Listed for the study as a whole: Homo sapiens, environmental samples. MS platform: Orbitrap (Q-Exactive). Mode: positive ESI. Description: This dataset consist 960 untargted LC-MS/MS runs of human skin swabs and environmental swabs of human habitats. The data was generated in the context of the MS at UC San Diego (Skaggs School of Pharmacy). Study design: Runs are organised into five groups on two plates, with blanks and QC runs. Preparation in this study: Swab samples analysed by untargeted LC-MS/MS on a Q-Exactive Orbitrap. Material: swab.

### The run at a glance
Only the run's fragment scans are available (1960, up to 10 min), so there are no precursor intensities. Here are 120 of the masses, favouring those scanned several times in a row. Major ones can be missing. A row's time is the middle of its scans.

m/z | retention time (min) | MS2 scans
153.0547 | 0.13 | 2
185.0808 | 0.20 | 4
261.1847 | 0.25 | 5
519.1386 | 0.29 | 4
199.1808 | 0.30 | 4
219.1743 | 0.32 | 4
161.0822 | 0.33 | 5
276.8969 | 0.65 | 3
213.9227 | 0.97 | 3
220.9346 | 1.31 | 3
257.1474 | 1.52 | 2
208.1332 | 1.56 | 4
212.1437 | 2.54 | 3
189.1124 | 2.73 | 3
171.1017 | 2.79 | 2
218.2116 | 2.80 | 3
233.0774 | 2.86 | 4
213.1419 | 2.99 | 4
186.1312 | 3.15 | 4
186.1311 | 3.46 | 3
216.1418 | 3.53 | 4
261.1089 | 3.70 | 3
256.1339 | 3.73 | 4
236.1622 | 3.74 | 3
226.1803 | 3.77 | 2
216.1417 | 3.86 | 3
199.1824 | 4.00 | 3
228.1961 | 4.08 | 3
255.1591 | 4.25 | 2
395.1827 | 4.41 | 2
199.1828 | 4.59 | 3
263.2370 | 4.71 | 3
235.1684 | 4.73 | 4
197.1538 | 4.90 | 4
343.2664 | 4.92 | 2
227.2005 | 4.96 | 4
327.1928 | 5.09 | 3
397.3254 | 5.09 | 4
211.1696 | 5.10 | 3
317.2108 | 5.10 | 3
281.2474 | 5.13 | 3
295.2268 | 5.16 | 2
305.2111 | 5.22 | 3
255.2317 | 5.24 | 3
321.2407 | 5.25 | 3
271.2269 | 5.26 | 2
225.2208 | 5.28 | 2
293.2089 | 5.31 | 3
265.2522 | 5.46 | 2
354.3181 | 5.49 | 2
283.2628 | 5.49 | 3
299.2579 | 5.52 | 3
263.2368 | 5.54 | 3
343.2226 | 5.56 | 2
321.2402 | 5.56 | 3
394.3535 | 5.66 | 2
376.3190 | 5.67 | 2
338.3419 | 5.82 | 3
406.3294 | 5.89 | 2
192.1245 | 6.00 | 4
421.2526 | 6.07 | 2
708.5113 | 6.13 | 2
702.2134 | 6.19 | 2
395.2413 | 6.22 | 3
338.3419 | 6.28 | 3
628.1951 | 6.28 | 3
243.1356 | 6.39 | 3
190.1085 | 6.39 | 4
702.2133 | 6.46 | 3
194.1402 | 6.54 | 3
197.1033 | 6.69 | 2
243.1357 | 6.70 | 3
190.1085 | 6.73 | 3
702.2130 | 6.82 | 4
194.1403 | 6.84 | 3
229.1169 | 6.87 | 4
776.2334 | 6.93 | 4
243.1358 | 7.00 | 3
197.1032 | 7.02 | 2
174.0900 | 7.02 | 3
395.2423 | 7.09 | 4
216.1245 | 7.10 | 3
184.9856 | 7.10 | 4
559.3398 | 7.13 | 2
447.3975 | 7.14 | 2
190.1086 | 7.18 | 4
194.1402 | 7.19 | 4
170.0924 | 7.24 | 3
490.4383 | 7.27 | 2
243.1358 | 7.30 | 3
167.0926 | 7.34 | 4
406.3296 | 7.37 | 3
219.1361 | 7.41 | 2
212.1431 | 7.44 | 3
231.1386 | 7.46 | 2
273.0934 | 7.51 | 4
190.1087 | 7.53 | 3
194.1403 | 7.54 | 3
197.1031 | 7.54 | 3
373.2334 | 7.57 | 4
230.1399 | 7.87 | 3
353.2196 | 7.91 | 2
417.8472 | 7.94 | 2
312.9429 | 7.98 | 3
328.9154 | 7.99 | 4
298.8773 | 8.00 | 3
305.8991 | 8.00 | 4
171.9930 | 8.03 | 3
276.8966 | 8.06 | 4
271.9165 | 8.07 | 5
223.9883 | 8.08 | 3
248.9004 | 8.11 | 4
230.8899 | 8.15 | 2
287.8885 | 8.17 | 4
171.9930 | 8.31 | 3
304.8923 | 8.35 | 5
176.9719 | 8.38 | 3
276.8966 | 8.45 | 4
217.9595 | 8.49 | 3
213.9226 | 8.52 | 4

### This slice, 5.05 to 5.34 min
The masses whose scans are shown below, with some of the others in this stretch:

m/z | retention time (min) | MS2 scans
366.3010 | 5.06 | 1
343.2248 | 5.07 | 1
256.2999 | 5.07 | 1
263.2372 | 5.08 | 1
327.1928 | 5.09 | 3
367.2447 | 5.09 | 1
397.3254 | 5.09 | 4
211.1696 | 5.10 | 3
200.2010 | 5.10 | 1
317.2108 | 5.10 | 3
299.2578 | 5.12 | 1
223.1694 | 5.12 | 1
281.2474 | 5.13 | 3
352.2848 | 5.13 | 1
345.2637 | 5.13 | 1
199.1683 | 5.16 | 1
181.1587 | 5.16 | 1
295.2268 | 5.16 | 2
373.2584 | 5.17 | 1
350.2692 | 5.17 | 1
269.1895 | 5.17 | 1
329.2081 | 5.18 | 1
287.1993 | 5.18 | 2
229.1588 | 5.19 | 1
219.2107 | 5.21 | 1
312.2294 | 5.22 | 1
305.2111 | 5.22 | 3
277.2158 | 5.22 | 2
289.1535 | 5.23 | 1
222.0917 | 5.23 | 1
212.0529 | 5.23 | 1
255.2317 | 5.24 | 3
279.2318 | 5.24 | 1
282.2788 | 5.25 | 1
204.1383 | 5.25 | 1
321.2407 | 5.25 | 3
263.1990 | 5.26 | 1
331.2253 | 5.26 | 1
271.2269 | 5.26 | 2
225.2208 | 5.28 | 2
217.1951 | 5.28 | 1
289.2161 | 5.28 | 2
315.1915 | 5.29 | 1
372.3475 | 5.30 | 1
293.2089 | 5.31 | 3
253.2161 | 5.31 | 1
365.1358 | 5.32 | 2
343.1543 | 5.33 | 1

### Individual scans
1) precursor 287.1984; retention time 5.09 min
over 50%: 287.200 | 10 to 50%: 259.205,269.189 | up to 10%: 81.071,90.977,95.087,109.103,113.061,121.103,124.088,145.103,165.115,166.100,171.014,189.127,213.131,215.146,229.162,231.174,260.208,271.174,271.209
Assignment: Precursor loses H2O to 269.189. No formula scored well. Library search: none.

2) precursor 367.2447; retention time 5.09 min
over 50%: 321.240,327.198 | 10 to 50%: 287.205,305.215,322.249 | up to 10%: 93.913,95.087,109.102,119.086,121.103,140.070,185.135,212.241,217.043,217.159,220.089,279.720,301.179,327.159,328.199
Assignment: Precursor loses CH2O2 to 321.240. Small ions: 119.086 C9H11+. No formula scored well. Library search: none.

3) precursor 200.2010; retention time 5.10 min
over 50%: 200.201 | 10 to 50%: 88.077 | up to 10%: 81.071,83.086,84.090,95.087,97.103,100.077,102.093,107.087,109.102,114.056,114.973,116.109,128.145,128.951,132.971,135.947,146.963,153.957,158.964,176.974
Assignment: Ion formula C12H26NO+; adduct and structure open. A better scan would help confirm this.

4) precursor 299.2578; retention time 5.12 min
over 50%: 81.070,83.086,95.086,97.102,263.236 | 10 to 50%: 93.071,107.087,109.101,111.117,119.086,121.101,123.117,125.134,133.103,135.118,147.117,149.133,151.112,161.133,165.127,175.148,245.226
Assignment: C18H35O3+; most likely C18H34O3 as [M+H]+. No structure assigned. (p = 0.80).
Peaks:
- 245.226: C18H29+ (loss of 3 H2O)
- 161.133: C12H17+
- 151.112: C10H15O+
- 149.133: C11H17+
- 147.117: C11H15+
- 123.117: C9H15+ (loss of C9H20O3)
- 121.101: C9H13+
- 119.086: C9H11+
- 111.117: C8H15+ (loss of C10H20O3)
- 109.101: C8H13+ (loss of C10H22O3)
- 97.102: C7H13+
- 95.086: C7H11+
- 83.086: C6H11+
- 81.070: C6H9+
Candidates for C18H34O3 [M+H]+, with the chance of each:
- FA 18:1+1O, CCCCCCCCC1OC1CCCCCCCC(=O)O 31%
- 10-Oxooctadecanoic acid, CCCCCCCCC(=O)CCCCCCCCC(=O)O 5%
- 12-Oxooctadecanoic acid, CCCCCCC(=O)CCCCCCCCCCC(=O)O 4%
- not listed 60%

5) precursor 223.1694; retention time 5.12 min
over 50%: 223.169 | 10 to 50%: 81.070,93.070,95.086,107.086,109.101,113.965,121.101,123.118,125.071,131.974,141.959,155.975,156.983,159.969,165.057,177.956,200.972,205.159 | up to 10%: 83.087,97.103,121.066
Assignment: Ion formula probably C14H23O2+.

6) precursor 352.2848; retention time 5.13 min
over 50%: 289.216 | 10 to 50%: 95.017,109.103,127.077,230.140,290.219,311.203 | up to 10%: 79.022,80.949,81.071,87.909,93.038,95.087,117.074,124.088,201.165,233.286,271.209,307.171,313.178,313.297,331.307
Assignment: Ion formula probably C21H38NO3+. The call may need more than this one scan.

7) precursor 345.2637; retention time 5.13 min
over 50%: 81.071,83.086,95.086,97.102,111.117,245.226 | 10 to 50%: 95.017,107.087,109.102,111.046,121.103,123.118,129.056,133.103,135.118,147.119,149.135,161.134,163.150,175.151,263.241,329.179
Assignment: Ion formula C19H37O5+; adduct and structure open. A better scan would help confirm this.

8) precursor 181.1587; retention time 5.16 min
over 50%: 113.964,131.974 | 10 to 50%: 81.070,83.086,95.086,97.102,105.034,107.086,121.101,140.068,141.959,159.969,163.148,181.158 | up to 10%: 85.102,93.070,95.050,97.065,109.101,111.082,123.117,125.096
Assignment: Ion formula C12H21O+; adduct and structure open. Some main peaks are unassigned, so the spectrum may be mixed.

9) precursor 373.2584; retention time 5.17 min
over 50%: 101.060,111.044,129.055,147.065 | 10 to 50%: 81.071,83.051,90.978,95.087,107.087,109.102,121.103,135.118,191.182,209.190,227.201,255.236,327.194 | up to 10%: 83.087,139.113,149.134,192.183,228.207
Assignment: C20H37O6+; most likely C20H36O6 as [M+H]+. No structure assigned. A better scan would help confirm this. (p = 0.80).
Peaks:
- 227.201: C14H27O2+ (loss of C6H10O4)
- 209.190: C14H25O+ (loss of C6H12O5)
- 147.065: C6H11O4+
- 139.113: C9H15O+
- 129.055: C6H9O3+
- 111.044: C6H7O2+
- 101.060: C5H9O2+
- 83.087: C6H11+
- 81.071: C6H9+

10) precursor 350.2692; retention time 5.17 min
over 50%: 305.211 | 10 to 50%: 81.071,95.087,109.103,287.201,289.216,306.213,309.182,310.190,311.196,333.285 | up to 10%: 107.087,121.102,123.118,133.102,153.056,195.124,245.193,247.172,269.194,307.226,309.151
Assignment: Ion formula probably C21H36NO3+.

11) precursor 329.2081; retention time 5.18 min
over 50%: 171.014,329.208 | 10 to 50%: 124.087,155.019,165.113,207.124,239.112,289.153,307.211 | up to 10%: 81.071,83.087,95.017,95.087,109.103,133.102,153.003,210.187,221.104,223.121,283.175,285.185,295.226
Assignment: Ion formula probably C19H30NaO3+. This ion alone may not settle the call. Some main peaks are unassigned, so the spectrum may be mixed.

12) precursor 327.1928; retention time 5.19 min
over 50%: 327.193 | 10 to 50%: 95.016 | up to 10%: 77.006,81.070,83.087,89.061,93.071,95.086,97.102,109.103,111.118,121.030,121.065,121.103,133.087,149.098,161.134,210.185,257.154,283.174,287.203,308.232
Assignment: Ion formula C19H28NaO3+; adduct and structure open. This ion alone may not settle the call.

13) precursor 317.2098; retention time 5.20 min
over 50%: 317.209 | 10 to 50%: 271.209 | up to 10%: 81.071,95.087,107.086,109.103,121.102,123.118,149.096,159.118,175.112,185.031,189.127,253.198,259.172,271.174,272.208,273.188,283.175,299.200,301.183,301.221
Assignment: Precursor loses H2O to 299.200. Small ions: 107.086 C8H11+. No formula scored well. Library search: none.

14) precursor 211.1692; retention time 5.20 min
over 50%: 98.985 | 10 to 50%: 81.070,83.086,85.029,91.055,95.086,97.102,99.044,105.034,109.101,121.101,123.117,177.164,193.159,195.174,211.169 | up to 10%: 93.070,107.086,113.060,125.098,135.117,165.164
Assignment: C13H23O2+; most likely C13H22O2 as [M+H]+. No structure assigned. (p = 0.80).
Peaks:
- 211.169: C13H23O2+ precursor
- 193.159: C13H21O+ (loss of H2O)
- 165.164: C12H21+ (loss of CH2O2)
- 135.117: C10H15+ (loss of C3H8O2)
- 123.117: C9H15+ (loss of C4H8O2)
- 121.101: C9H13+ (loss of C4H10O2)
- 113.060: C6H9O2+ (loss of C7H14)
- 109.101: C8H13+ (loss of C5H10O2)
- 107.086: C8H11+ (loss of C5H12O2)
- 99.044: C5H7O2+ (loss of C8H16)
- 97.102: C7H13+ (loss of C6H10O2)
- 95.086: C7H11+ (loss of C6H12O2)
- 93.070: C7H9+ (loss of C6H14O2)
- 91.055: C7H7+
- 85.029: C4H5O2+ (loss of C9H18)
- 83.086: C6H11+ (loss of C7H12O2)
- 81.070: C6H9+ (loss of C7H14O2)

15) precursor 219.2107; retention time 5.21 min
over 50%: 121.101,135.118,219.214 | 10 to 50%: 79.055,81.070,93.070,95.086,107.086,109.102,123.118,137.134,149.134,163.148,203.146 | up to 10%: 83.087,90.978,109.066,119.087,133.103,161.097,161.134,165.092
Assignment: Precursor loses C4H8 to 163.148. Small ions: 163.148 C12H19+, 121.101 C9H13+, 109.102 C8H13+, 107.086 C8H11+, 95.086 C7H11+, 93.070 C7H9+, 81.070 C6H9+. No formula scored well. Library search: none.

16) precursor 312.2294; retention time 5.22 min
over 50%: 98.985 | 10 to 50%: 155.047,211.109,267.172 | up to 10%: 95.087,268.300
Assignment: C14H35NO4P+; most likely C14H31O4P as [M+NH4]+. No structure assigned. (p = 0.72). Class: Organic phosphoric acids and derivatives.
Peaks:
- 267.172: C12H28O4P+ (loss of C2H7N)
- 211.109: C8H20O4P+ (loss of C6H15N)
- 155.047: C4H12O4P+ (loss of C10H23N)
- 98.985: H4O4P+
Candidates for C14H31O4P [M+NH4]+, with the chance of each:
- dibutyl hexyl phosphate, CCCCCCOP(=O)(OCCCC)OCCCC 11%
- butyl ethyl octyl phosphate, CCCCCCCCOP(=O)(OCC)OCCCC 4%
- not listed 85%

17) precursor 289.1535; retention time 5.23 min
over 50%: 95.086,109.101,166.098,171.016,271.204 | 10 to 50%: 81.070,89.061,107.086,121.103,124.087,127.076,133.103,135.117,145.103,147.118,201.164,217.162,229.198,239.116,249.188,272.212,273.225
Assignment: Small ions: 166.098 C8H12N3O+, 135.117 C10H15+, 127.076 C7H11O2+, 124.087 C6H10N3+, 109.101 C8H13+, 107.086 C8H11+, 95.086 C7H11+, 81.070 C6H9+. No formula scored well. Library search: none.

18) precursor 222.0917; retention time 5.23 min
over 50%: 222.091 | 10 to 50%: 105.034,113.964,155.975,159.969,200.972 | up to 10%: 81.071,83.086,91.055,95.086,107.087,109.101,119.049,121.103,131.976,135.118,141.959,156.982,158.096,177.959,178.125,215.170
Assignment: Reads as iron adduct ion (FeC8H22O3+). (p = 0.62)

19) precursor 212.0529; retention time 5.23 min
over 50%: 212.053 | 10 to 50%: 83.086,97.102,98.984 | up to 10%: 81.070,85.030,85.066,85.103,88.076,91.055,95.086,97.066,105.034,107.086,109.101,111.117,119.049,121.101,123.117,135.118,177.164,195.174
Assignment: Small ions: 88.076 C4H10NO+. No formula scored well. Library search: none.

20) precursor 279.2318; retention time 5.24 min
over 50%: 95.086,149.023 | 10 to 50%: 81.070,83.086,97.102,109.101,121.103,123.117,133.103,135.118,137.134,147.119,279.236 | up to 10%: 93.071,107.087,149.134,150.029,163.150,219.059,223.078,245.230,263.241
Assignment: Ion formula C18H31O2+; adduct and structure open. A better scan would help confirm this. (p = 0.97).
Peaks:
- 279.236: C18H31O2+ precursor
- 123.117: C9H15+ (loss of C9H16O2)
- 109.101: C8H13+ (loss of C10H18O2)
- 97.102: C7H13+ (loss of C11H18O2)
- 95.086: C7H11+ (loss of C11H20O2)
- 83.086: C6H11+ (loss of C12H20O2)
- 81.070: C6H9+ (loss of C12H22O2)

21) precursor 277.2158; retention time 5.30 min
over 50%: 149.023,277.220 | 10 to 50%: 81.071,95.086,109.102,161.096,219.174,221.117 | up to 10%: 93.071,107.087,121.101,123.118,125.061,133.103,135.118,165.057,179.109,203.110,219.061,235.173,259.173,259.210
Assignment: Small ions: 121.101 C9H13+, 109.102 C8H13+, 95.086 C7H11+, 81.071 C6H9+. No formula scored well. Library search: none.

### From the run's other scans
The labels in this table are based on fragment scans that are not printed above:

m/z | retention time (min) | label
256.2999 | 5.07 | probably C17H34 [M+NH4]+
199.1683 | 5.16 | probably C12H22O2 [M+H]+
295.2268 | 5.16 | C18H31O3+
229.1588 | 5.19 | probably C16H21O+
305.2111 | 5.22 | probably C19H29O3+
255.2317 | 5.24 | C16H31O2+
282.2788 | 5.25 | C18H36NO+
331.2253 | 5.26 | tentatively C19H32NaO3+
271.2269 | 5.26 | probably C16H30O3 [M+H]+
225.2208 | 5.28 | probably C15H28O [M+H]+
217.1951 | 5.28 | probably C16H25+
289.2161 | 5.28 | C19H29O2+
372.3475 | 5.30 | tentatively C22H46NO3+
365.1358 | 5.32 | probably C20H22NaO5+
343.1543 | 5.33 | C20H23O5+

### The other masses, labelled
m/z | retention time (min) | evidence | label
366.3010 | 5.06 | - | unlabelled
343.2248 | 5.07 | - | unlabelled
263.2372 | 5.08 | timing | probably [M+H-2H2O]+ of the molecule that gives 299.2578 (C18H34O3)
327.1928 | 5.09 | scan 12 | probably C19H28NaO3+
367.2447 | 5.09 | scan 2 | unlabelled
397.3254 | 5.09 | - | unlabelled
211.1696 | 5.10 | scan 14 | probably C13H22O2 [M+H]+
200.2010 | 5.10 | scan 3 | probably C12H26NO+
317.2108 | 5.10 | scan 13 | unlabelled
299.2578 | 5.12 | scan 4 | probably C18H34O3 [M+H]+
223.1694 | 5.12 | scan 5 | tentatively C14H23O2+
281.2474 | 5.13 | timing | probably [M+H-H2O]+ of the molecule that gives 299.2578 (C18H34O3)
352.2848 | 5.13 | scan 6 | tentatively C21H38NO3+
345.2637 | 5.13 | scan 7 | probably C19H37O5+
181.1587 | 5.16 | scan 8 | probably C12H21O+ (the spectrum may be mixed)
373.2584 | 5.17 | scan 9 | probably C20H36O6 [M+H]+
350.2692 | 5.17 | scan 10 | tentatively C21H36NO3+
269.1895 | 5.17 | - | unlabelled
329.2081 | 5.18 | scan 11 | tentatively C19H30NaO3+ (the spectrum may be mixed)
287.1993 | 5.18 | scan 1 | unlabelled
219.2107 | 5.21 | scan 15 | unlabelled
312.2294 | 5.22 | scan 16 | probably C14H31O4P [M+NH4]+
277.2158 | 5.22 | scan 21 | unlabelled
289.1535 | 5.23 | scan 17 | unlabelled
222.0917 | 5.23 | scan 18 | probably an iron adduct ion
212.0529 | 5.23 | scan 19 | unlabelled
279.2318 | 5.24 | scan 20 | probably C18H31O2+
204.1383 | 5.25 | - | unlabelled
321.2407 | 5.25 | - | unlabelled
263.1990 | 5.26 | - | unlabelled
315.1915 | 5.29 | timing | probably [M+2Na-H]+ of the molecule that gives 271.2269 (C16H30O3)
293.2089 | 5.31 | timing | probably [M+Na]+ of the molecule that gives 271.2269 (C16H30O3)
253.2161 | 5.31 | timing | probably [M+H-H2O]+ of the molecule that gives 271.2269 (C16H30O3)

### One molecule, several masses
- At 5.12 min, 3 masses probably come from one molecule, C18H34O3: 299.2578 [M+H]+, 281.2474 [M+H-H2O]+ and 263.2372 [M+H-2H2O]+.
- At 5.26 min, 4 masses probably come from one molecule, C16H30O3: 271.2269 [M+H]+, 293.2089 [M+Na]+, 253.2161 [M+H-H2O]+ and 315.1915 [M+2Na-H]+.